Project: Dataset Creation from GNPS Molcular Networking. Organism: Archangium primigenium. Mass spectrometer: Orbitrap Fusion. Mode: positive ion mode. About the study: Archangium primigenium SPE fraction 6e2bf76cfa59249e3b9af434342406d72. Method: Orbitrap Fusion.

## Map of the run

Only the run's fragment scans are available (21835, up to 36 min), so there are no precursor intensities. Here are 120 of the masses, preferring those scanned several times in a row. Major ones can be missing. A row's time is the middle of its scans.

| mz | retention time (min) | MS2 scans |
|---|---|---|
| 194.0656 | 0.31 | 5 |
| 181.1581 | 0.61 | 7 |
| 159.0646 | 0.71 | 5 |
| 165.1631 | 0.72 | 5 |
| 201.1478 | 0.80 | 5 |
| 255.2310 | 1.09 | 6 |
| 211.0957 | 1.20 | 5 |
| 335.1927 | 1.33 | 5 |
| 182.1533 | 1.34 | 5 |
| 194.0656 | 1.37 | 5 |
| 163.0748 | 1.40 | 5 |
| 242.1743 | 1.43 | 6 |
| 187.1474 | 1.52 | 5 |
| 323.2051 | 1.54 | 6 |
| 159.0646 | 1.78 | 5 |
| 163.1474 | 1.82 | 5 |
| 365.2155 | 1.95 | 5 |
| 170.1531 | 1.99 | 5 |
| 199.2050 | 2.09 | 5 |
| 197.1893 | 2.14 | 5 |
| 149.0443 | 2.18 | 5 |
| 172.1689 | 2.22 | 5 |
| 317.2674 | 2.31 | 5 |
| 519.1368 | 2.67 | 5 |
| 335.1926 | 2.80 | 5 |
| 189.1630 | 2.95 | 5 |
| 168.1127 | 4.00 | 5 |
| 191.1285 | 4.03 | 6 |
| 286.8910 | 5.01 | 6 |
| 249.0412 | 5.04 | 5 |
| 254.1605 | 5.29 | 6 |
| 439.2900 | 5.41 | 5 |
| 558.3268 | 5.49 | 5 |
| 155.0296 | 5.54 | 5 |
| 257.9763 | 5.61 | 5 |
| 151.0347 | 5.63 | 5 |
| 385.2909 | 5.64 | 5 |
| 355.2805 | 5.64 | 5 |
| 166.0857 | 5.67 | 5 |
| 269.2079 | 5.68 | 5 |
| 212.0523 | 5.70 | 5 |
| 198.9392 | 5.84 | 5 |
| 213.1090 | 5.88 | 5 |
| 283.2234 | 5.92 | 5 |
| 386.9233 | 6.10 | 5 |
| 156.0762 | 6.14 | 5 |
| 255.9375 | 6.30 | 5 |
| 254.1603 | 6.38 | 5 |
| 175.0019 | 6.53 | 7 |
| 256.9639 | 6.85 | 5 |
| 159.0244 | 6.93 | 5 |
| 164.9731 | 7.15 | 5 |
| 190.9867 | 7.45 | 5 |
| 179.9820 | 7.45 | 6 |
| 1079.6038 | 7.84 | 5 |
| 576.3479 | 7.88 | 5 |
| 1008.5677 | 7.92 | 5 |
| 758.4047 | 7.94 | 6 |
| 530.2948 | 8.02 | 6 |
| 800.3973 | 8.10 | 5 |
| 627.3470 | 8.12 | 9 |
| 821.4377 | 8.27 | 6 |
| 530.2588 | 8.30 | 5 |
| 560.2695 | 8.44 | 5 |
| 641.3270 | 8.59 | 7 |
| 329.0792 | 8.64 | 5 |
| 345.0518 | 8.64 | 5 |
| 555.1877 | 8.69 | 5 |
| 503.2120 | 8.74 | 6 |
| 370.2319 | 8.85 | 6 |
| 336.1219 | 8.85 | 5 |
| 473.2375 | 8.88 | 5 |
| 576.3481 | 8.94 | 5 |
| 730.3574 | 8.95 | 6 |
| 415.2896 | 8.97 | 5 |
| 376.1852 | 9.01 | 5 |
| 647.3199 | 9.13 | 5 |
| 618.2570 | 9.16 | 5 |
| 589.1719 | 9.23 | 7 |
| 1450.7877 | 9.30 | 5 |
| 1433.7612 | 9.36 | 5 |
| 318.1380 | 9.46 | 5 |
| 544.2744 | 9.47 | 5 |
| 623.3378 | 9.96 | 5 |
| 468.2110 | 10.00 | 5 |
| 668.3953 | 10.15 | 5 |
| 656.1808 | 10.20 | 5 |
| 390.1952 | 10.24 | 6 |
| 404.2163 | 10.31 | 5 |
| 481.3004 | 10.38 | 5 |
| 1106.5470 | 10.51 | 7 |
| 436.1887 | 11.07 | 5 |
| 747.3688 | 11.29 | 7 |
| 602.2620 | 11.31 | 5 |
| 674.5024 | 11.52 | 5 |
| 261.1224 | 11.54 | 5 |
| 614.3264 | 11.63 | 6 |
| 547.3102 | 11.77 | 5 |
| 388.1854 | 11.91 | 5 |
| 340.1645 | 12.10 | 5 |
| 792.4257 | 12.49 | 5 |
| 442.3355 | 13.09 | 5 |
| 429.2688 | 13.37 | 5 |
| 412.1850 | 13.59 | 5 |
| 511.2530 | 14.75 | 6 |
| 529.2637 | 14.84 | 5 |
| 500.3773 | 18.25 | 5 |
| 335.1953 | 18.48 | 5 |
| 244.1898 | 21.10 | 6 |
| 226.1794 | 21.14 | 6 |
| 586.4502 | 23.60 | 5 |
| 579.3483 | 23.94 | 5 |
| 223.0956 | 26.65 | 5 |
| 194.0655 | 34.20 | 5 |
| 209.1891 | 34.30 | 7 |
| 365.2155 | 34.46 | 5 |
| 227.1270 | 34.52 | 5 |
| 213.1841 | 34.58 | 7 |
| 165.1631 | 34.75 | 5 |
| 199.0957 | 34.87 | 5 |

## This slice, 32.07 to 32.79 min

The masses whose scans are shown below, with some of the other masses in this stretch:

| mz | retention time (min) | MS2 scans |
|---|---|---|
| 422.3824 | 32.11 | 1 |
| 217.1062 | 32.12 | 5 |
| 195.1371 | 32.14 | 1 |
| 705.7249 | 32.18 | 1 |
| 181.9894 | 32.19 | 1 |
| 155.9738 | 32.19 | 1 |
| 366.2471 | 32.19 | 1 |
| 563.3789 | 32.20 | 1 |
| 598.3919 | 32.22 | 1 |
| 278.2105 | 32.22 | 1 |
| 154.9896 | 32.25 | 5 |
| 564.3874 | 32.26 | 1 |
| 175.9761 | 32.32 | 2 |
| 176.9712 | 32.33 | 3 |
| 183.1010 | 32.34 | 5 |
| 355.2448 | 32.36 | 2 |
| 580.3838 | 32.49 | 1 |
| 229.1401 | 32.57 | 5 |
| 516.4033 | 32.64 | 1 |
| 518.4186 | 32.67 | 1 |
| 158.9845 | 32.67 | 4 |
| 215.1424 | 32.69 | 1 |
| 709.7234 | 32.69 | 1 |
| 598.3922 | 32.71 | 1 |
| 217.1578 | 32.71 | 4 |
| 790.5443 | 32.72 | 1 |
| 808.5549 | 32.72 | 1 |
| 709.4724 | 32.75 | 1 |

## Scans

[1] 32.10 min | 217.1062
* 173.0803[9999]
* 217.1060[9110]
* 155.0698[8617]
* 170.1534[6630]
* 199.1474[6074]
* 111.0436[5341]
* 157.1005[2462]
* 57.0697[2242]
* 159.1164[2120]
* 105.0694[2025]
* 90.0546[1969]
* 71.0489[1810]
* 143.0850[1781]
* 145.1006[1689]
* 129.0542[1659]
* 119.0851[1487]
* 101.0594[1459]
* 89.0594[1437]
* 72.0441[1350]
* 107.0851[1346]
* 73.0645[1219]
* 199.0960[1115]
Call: Tentatively Lactone G (AA-DEG), O=C1CCCCC(=O)OCCOCCO1 or a related isomer (C10H16O5, [M+H]+). Estimated probability 0.53.
Peak assignments:
217.1060: C10H17O5+ precursor
199.0960: C10H15O4+ (loss of H2O)
173.0803: C8H13O4+ (loss of C2H4O)
155.0698: C8H11O3+ (loss of C2H6O2)
129.0542: C6H9O3+ (loss of C4H8O2)
119.0851: C9H11+
111.0436: C6H7O2+ (loss of C4H10O3)
107.0851: C8H11+ (loss of C2H6O5)
105.0694: C8H9+
101.0594: C5H9O2+ (loss of C5H8O3)
89.0594: C4H9O2+ (loss of C6H8O3)
73.0645: C4H9O+ (loss of C6H8O4)
71.0489: C4H7O+ (loss of C6H10O4)
57.0697: C4H9+ (loss of C6H8O5)
Structure candidates for C10H16O5 [M+H]+, most likely first:
Lactone G (AA-DEG), O=C1CCCCC(=O)OCCOCCO1 (0.25)
something else (0.75)

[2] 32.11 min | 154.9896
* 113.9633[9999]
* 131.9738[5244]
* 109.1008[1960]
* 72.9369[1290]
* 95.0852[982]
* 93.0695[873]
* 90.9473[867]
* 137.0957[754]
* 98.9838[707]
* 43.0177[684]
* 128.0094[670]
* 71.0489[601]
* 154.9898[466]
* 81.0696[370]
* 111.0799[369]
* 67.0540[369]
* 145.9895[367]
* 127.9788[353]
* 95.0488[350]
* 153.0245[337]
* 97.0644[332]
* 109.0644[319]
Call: Reads as iron adduct ion (FeC4H7N2O+). Estimated probability 0.92.

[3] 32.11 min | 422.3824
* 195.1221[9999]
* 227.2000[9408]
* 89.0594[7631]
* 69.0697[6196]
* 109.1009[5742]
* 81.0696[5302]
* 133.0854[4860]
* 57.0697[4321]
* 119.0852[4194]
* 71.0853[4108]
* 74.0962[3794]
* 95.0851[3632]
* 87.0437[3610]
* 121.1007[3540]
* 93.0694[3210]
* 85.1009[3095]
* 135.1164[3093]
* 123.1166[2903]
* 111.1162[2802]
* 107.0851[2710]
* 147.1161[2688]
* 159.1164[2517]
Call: Ion formula probably C23H52NO5+. The call may need more than this one scan. Estimated probability 0.75.
Peak assignments:
227.2000: C14H27O2+
195.1221: C8H19O5+
159.1164: C12H15+
147.1161: C11H15+
135.1164: C10H15+
123.1166: C9H15+
121.1007: C9H13+
119.0852: C9H11+
111.1162: C8H15+
109.1009: C8H13+
107.0851: C8H11+
95.0851: C7H11+
93.0694: C7H9+
87.0437: C4H7O2+
85.1009: C6H13+
81.0696: C6H9+
71.0853: C5H11+
69.0697: C5H9+
57.0697: C4H9+

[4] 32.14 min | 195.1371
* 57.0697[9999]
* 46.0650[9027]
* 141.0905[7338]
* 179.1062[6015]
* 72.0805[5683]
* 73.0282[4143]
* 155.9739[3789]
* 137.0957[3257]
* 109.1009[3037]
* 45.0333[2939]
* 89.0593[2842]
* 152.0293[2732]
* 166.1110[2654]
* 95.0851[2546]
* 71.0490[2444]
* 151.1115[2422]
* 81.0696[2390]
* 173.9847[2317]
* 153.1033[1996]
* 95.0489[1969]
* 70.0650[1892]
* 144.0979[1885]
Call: Small ions: 151.1115 C10H15O+, 141.0905 C8H13O2+, 137.0957 C9H13O+, 109.1009 C8H13+, 95.0851 C7H11+, 95.0489 C6H7O+, 89.0593 C4H9O2+, 81.0696 C6H9+, 73.0282 C3H5O2+, 72.0805 C4H10N+, 71.0490 C4H7O+, 57.0697 C4H9+, 46.0650 C2H8N+, 45.0333 C2H5O+. Often a marker: 89.0593 (polyethylene glycol unit); isomers are possible.

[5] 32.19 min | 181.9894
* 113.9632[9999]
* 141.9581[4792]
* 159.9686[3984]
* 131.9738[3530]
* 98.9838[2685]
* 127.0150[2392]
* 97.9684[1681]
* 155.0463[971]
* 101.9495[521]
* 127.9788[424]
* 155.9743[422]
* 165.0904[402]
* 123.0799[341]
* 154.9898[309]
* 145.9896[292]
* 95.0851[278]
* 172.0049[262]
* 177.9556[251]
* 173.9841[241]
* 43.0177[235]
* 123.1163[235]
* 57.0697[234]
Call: Likely inorganic or metal-containing ion. Estimated probability 0.80.

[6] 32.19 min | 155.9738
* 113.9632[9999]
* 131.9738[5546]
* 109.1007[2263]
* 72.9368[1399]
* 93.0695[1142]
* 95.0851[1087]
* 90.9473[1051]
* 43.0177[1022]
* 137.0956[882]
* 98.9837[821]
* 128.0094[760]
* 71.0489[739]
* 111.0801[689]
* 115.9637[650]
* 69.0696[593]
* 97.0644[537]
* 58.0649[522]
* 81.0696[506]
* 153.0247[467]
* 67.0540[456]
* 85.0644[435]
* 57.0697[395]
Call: Reads as iron adduct ion (FeC4H6NO2+). Estimated probability 0.97.

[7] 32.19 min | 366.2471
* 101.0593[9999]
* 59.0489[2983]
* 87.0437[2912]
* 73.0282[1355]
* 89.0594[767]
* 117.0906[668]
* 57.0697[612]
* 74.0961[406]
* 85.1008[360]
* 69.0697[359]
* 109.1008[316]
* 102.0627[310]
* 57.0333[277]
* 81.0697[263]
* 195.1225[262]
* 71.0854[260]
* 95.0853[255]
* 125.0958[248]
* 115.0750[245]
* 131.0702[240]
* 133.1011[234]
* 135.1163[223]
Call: Likely formula C17H32O7 ([M+NH4]+, ion C17H36NO7+). Estimated probability 0.78.
Peak assignments:
117.0906: C6H13O2+
101.0593: C5H9O2+
89.0594: C4H9O2+
87.0437: C4H7O2+
73.0282: C3H5O2+
59.0489: C3H7O+
57.0697: C4H9+

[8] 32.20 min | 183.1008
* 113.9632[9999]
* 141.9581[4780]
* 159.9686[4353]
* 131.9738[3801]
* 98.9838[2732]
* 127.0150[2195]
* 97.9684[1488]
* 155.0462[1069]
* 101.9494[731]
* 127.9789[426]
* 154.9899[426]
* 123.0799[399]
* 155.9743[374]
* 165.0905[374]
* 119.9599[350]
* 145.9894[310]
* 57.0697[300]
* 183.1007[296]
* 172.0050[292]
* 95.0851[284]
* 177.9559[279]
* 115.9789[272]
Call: Ion formula probably C10H15O3+. The call may need more than this one scan. Much of the strong signal is not assigned to this ion.

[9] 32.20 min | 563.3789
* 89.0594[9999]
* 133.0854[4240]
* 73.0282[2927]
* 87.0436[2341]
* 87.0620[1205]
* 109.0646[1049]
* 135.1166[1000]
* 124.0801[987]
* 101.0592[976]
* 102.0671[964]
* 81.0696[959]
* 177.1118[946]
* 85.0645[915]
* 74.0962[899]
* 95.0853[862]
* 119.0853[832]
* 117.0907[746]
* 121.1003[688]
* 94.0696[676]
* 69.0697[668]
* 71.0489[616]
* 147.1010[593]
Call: Small ions: 147.1010 C7H15O3+, 135.1166 C10H15+, 133.0854 C6H13O3+, 121.1003 C9H13+, 119.0853 C9H11+, 117.0907 C6H13O2+, 109.0646 C7H9O+, 101.0592 C5H9O2+, 95.0853 C7H11+, 89.0594 C4H9O2+, 87.0436 C4H7O2+, 85.0645 C5H9O+, 81.0696 C6H9+, 74.0962 C4H12N+, 73.0282 C3H5O2+, 71.0489 C4H7O+, 69.0697 C5H9+. Often a marker: 133.0854 (polyethylene glycol unit), 89.0594 (polyethylene glycol unit); isomers are possible. Ranked ion formulas (unconfirmed): C30H51N4O6+ 0.11.

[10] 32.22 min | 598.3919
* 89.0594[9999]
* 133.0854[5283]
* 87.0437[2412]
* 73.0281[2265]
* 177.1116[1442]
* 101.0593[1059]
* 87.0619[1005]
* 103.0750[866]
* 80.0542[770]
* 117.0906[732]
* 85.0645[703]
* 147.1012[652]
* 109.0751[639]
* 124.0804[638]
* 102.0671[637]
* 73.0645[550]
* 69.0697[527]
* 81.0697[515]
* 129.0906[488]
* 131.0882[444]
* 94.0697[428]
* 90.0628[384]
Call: Ranked ion formulas (unconfirmed): C32H56NO9+ 0.52. Assuming C32H56NO9+: fragments: 147.1012 C7H15O3+, 129.0906 C7H13O2+, 117.0906 C6H13O2+, 103.0750 C5H11O2+, 101.0593 C5H9O2+, 87.0437 C4H7O2+, 85.0645 C5H9O+, 81.0697 C6H9+, 73.0645 C4H9O+, 73.0281 C3H5O2+, 69.0697 C5H9+.

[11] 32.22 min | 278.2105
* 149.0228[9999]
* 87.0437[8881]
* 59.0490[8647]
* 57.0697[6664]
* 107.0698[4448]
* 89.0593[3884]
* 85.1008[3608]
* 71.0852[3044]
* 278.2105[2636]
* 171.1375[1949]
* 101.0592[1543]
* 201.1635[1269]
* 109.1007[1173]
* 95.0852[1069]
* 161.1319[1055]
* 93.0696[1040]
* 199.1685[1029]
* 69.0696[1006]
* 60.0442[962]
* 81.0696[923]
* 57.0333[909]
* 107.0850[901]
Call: The ion is C17H28NO2+. Estimated probability 0.99.
Peak assignments:
278.2105: C17H28NO2+ precursor
201.1635: C15H21+ (loss of C2H7NO2)
199.1685: C12H23O2+ (loss of C5H5N)
171.1375: C10H19O2+ (loss of C7H9N)
161.1319: C12H17+ (loss of C5H11NO2)
109.1007: C8H13+ (loss of C9H15NO2)
107.0850: C8H11+ (loss of C9H17NO2)
101.0592: C5H9O2+ (loss of C12H19N)
95.0852: C7H11+ (loss of C10H17NO2)
93.0696: C7H9+ (loss of C10H19NO2)
87.0437: C4H7O2+ (loss of C13H21N)
85.1008: C6H13+ (loss of C11H15NO2)
81.0696: C6H9+ (loss of C11H19NO2)
71.0852: C5H11+
69.0696: C5H9+
60.0442: C2H6NO+
59.0490: C3H7O+
57.0697: C4H9+
57.0333: C3H5O+

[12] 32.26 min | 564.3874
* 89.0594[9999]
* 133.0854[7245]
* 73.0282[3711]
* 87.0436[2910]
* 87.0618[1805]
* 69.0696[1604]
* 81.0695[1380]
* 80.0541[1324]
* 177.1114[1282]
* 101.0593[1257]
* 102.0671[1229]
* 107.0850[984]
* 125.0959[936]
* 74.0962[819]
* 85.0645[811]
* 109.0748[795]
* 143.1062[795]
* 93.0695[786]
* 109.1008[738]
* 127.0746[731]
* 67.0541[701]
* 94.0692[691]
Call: Ranked ion formulas (unconfirmed): C32H54NO7+ 0.63. Assuming C32H54NO7+: peaks explained: 143.1062 C8H15O2+, 127.0746 C7H11O2+, 125.0959 C8H13O+, 109.1008 C8H13+, 107.0850 C8H11+, 101.0593 C5H9O2+, 93.0695 C7H9+, 87.0436 C4H7O2+, 85.0645 C5H9O+, 81.0695 C6H9+, 73.0282 C3H5O2+, 69.0696 C5H9+, 67.0541 C5H7+.

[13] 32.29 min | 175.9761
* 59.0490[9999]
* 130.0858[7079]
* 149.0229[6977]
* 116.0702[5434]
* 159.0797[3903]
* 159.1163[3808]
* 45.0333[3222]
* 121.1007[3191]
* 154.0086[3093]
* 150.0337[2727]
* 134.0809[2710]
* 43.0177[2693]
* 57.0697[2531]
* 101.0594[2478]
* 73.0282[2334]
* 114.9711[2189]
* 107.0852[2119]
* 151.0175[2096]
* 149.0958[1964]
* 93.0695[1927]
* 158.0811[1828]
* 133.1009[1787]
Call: Small ions: 43.0177 C2H3O+.

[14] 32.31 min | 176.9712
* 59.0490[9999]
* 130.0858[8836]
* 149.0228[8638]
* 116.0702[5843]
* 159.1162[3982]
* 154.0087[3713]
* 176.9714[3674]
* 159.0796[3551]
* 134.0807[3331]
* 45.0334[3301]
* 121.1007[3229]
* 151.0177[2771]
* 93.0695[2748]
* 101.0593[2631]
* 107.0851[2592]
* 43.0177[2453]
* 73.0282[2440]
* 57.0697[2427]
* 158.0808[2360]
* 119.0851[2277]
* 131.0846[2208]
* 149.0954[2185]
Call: No confident match or formula.

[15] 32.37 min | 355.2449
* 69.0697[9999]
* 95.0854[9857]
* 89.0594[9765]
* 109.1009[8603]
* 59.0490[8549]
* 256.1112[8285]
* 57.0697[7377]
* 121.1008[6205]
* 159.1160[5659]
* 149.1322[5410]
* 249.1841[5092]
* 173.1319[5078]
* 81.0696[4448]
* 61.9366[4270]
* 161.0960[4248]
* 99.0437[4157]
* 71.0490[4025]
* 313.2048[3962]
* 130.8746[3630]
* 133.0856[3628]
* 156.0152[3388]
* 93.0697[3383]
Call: Likely formula C18H36O5 ([M+Na]+, ion C18H36NaO5+). This ion alone may not settle the call. Estimated probability 0.70.
Peak assignments:
249.1841: C16H25O2+
173.1319: C13H17+
161.0960: C11H13O+
159.1160: C12H15+
149.1322: C11H17+
121.1008: C9H13+
109.1009: C8H13+
99.0437: C5H7O2+
95.0854: C7H11+
93.0697: C7H9+
81.0696: C6H9+
71.0490: C4H7O+
69.0697: C5H9+
59.0490: C3H7O+
57.0697: C4H9+

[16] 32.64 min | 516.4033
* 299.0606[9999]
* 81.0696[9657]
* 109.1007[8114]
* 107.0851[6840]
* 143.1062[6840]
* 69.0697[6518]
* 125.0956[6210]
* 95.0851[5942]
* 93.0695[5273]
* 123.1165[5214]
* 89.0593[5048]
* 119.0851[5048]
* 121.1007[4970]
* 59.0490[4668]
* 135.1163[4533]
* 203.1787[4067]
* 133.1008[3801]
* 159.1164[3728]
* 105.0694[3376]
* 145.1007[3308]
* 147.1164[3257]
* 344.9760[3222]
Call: Small ions: 159.1164 C12H15+, 147.1164 C11H15+, 145.1007 C11H13+, 143.1062 C8H15O2+, 135.1163 C10H15+, 133.1008 C10H13+, 125.0956 C8H13O+, 123.1165 C9H15+, 121.1007 C9H13+, 119.0851 C9H11+, 109.1007 C8H13+, 107.0851 C8H11+, 105.0694 C8H9+, 95.0851 C7H11+, 93.0695 C7H9+, 89.0593 C4H9O2+, 81.0696 C6H9+, 69.0697 C5H9+, 59.0490 C3H7O+. Often a marker: 89.0593 (polyethylene glycol unit); isomers are possible.

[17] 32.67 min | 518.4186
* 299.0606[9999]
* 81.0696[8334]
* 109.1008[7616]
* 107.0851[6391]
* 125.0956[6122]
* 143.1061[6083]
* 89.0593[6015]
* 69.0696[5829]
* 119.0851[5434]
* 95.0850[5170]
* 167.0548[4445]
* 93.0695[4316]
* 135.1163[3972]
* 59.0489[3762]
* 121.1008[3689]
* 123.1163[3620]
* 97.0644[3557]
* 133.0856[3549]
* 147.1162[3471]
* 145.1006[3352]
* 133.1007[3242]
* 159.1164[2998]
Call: Small ions: 159.1164 C12H15+, 147.1162 C11H15+, 145.1006 C11H13+, 143.1061 C8H15O2+, 135.1163 C10H15+, 133.1007 C10H13+, 133.0856 C6H13O3+, 125.0956 C8H13O+, 123.1163 C9H15+, 121.1008 C9H13+, 119.0851 C9H11+, 109.1008 C8H13+, 107.0851 C8H11+, 97.0644 C6H9O+, 95.0850 C7H11+, 93.0695 C7H9+, 89.0593 C4H9O2+, 81.0696 C6H9+, 69.0696 C5H9+, 59.0489 C3H7O+. Often a marker: 133.0856 (polyethylene glycol unit), 89.0593 (polyethylene glycol unit); isomers are possible.

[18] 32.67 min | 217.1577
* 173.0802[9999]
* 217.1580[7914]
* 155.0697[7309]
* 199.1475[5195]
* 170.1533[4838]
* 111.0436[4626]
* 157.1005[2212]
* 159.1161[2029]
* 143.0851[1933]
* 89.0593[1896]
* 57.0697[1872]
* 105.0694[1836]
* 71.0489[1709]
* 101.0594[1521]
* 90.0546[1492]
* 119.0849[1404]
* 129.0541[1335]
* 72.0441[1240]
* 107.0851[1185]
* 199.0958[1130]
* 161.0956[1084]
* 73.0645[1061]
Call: Ion formula probably C15H21O+.

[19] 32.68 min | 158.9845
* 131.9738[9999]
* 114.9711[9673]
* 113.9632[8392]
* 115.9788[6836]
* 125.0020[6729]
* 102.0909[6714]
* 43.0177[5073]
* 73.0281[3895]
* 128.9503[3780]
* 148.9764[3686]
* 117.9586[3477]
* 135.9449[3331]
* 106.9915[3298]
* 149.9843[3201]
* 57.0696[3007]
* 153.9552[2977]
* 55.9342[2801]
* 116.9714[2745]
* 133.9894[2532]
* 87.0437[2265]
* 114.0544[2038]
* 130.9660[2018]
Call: Reads as iron adduct ion (FeC3H7N2O2+). Estimated probability 0.97.

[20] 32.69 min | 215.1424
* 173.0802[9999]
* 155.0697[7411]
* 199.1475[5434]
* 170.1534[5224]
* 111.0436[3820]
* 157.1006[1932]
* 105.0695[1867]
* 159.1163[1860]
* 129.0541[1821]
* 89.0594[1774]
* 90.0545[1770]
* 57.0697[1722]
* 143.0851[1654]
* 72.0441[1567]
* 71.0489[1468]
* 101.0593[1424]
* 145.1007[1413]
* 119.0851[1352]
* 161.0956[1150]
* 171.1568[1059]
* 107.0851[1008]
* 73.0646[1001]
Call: Small ions: 159.1163 C12H15+, 157.1006 C12H13+, 145.1007 C11H13+, 143.0851 C11H11+, 119.0851 C9H11+, 107.0851 C8H11+, 105.0695 C8H9+, 73.0646 C4H9O+, 71.0489 C4H7O+, 57.0697 C4H9+.

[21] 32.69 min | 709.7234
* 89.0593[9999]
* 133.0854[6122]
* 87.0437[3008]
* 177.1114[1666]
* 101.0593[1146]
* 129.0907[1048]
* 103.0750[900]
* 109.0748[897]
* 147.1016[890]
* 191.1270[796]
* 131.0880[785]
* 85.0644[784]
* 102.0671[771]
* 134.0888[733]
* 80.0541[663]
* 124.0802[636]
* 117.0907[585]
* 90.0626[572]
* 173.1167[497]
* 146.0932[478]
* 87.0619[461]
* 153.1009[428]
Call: Small ions: 133.0854 C6H13O3+, 129.0907 C7H13O2+, 117.0907 C6H13O2+, 103.0750 C5H11O2+, 101.0593 C5H9O2+, 89.0593 C4H9O2+, 87.0437 C4H7O2+, 85.0644 C5H9O+. Often a marker: 133.0854 (polyethylene glycol unit), 89.0593 (polyethylene glycol unit); isomers are possible.

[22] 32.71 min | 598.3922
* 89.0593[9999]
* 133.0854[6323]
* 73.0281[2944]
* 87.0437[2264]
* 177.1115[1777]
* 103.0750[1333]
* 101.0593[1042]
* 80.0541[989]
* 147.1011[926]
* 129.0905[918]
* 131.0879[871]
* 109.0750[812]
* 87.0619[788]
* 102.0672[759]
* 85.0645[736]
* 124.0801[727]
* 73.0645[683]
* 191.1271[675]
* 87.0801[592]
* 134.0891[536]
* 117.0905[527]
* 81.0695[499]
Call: Ranked ion formulas (unconfirmed): C32H56NO9+ 0.56. Assuming C32H56NO9+: fragments: 191.1271 C9H19O4+, 147.1011 C7H15O3+, 129.0905 C7H13O2+, 117.0905 C6H13O2+, 103.0750 C5H11O2+, 101.0593 C5H9O2+, 87.0801 C5H11O+, 87.0437 C4H7O2+, 85.0645 C5H9O+, 81.0695 C6H9+, 73.0645 C4H9O+, 73.0281 C3H5O2+.

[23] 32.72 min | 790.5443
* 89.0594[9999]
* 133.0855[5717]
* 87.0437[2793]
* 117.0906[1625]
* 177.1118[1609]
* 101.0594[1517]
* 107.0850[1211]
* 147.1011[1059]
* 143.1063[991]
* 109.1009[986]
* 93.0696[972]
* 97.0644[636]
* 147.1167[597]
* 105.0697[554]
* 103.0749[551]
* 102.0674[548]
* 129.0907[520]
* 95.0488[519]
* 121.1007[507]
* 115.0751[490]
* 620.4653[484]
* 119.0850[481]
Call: Small ions: 147.1167 C11H15+, 147.1011 C7H15O3+, 143.1063 C8H15O2+, 133.0855 C6H13O3+, 129.0907 C7H13O2+, 121.1007 C9H13+, 117.0906 C6H13O2+, 109.1009 C8H13+, 107.0850 C8H11+, 105.0697 C8H9+, 103.0749 C5H11O2+, 101.0594 C5H9O2+, 97.0644 C6H9O+, 95.0488 C6H7O+, 93.0696 C7H9+, 89.0594 C4H9O2+, 87.0437 C4H7O2+. Often a marker: 133.0855 (polyethylene glycol unit), 89.0594 (polyethylene glycol unit); isomers are possible.

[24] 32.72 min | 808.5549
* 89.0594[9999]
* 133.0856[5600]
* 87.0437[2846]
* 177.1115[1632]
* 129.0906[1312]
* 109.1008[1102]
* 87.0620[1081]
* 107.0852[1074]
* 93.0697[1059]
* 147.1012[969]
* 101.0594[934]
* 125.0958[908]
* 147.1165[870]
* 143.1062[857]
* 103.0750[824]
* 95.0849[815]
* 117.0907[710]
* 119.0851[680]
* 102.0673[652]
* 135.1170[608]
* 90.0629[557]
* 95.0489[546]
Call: Small ions: 147.1165 C11H15+, 147.1012 C7H15O3+, 143.1062 C8H15O2+, 133.0856 C6H13O3+, 129.0906 C7H13O2+, 125.0958 C8H13O+, 119.0851 C9H11+, 117.0907 C6H13O2+, 109.1008 C8H13+, 107.0852 C8H11+, 103.0750 C5H11O2+, 101.0594 C5H9O2+, 95.0849 C7H11+, 95.0489 C6H7O+, 93.0697 C7H9+, 89.0594 C4H9O2+, 87.0437 C4H7O2+. Often a marker: 133.0856 (polyethylene glycol unit), 89.0594 (polyethylene glycol unit); isomers are possible.

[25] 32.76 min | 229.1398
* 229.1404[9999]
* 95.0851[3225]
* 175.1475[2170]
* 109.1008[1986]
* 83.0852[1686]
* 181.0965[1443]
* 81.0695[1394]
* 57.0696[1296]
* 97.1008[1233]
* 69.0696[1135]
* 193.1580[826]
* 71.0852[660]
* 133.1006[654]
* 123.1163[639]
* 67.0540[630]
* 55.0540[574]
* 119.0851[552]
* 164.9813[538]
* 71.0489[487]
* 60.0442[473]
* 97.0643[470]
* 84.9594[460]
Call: Ion formula probably C10H22NaO4+. The call may need more than this one scan. Estimated probability 0.69.
Peak assignments:
229.1404: C10H22NaO4+ precursor
133.1006: C10H13+
123.1163: C9H15+
119.0851: C9H11+
109.1008: C8H13+
97.1008: C7H13+
97.0643: C6H9O+
95.0851: C7H11+
83.0852: C6H11+
81.0695: C6H9+
71.0852: C5H11+ (loss of C5H11NaO4)
71.0489: C4H7O+
69.0696: C5H9+
67.0540: C5H7+
57.0696: C4H9+ (loss of C6H13NaO4)
55.0540: C4H7+

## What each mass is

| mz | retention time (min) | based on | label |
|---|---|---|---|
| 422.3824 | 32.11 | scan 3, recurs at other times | tentatively C23H52NO5+ (perhaps background, or a peak's tail) |
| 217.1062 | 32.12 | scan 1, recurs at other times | tentatively Lactone G (AA-DEG) or an isomer, C10H16O5 [M+H]+, usually a lab contaminant (perhaps background, or a peak's tail) |
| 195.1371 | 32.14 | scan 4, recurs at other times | unassigned (perhaps background, or a peak's tail) |
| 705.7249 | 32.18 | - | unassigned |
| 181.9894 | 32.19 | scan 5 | probably an inorganic or metal-containing ion |
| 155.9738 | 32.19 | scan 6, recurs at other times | probably an iron adduct ion (perhaps background, or a peak's tail) |
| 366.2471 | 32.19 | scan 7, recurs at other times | probably C17H32O7 [M+NH4]+ (perhaps background, or a peak's tail) |
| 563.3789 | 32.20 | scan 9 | unassigned |
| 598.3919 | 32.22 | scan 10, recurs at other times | unassigned (perhaps background, or a peak's tail) |
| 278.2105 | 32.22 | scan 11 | C17H28NO2+ |
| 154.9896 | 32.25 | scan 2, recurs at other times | probably an iron adduct ion (perhaps background, or a peak's tail) |
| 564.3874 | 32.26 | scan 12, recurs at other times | unassigned (perhaps background, or a peak's tail) |
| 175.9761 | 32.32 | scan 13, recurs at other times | unassigned (perhaps background, or a peak's tail) |
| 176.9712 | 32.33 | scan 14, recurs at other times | unassigned (perhaps background, or a peak's tail) |
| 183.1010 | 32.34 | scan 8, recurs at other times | tentatively C10H15O3+ (the spectrum may be mixed) (perhaps background, or a peak's tail) |
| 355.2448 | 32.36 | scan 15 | probably C18H36O5 [M+Na]+ |
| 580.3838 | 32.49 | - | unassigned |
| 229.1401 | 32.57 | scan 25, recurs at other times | tentatively C10H22NaO4+ (perhaps background, or a peak's tail) |
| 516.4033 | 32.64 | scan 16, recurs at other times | unassigned (perhaps background, or a peak's tail) |
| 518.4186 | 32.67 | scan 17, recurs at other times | unassigned (perhaps background, or a peak's tail) |
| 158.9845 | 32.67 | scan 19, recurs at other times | probably an iron adduct ion (perhaps background, or a peak's tail) |
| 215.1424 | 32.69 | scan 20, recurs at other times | unassigned (perhaps background, or a peak's tail) |
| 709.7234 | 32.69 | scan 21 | unassigned |
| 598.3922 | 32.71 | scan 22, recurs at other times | unassigned (perhaps background, or a peak's tail) |
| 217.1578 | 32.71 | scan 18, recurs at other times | tentatively C15H21O+ (perhaps background, or a peak's tail) |
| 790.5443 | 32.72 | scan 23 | unassigned |
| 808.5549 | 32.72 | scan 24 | unassigned |
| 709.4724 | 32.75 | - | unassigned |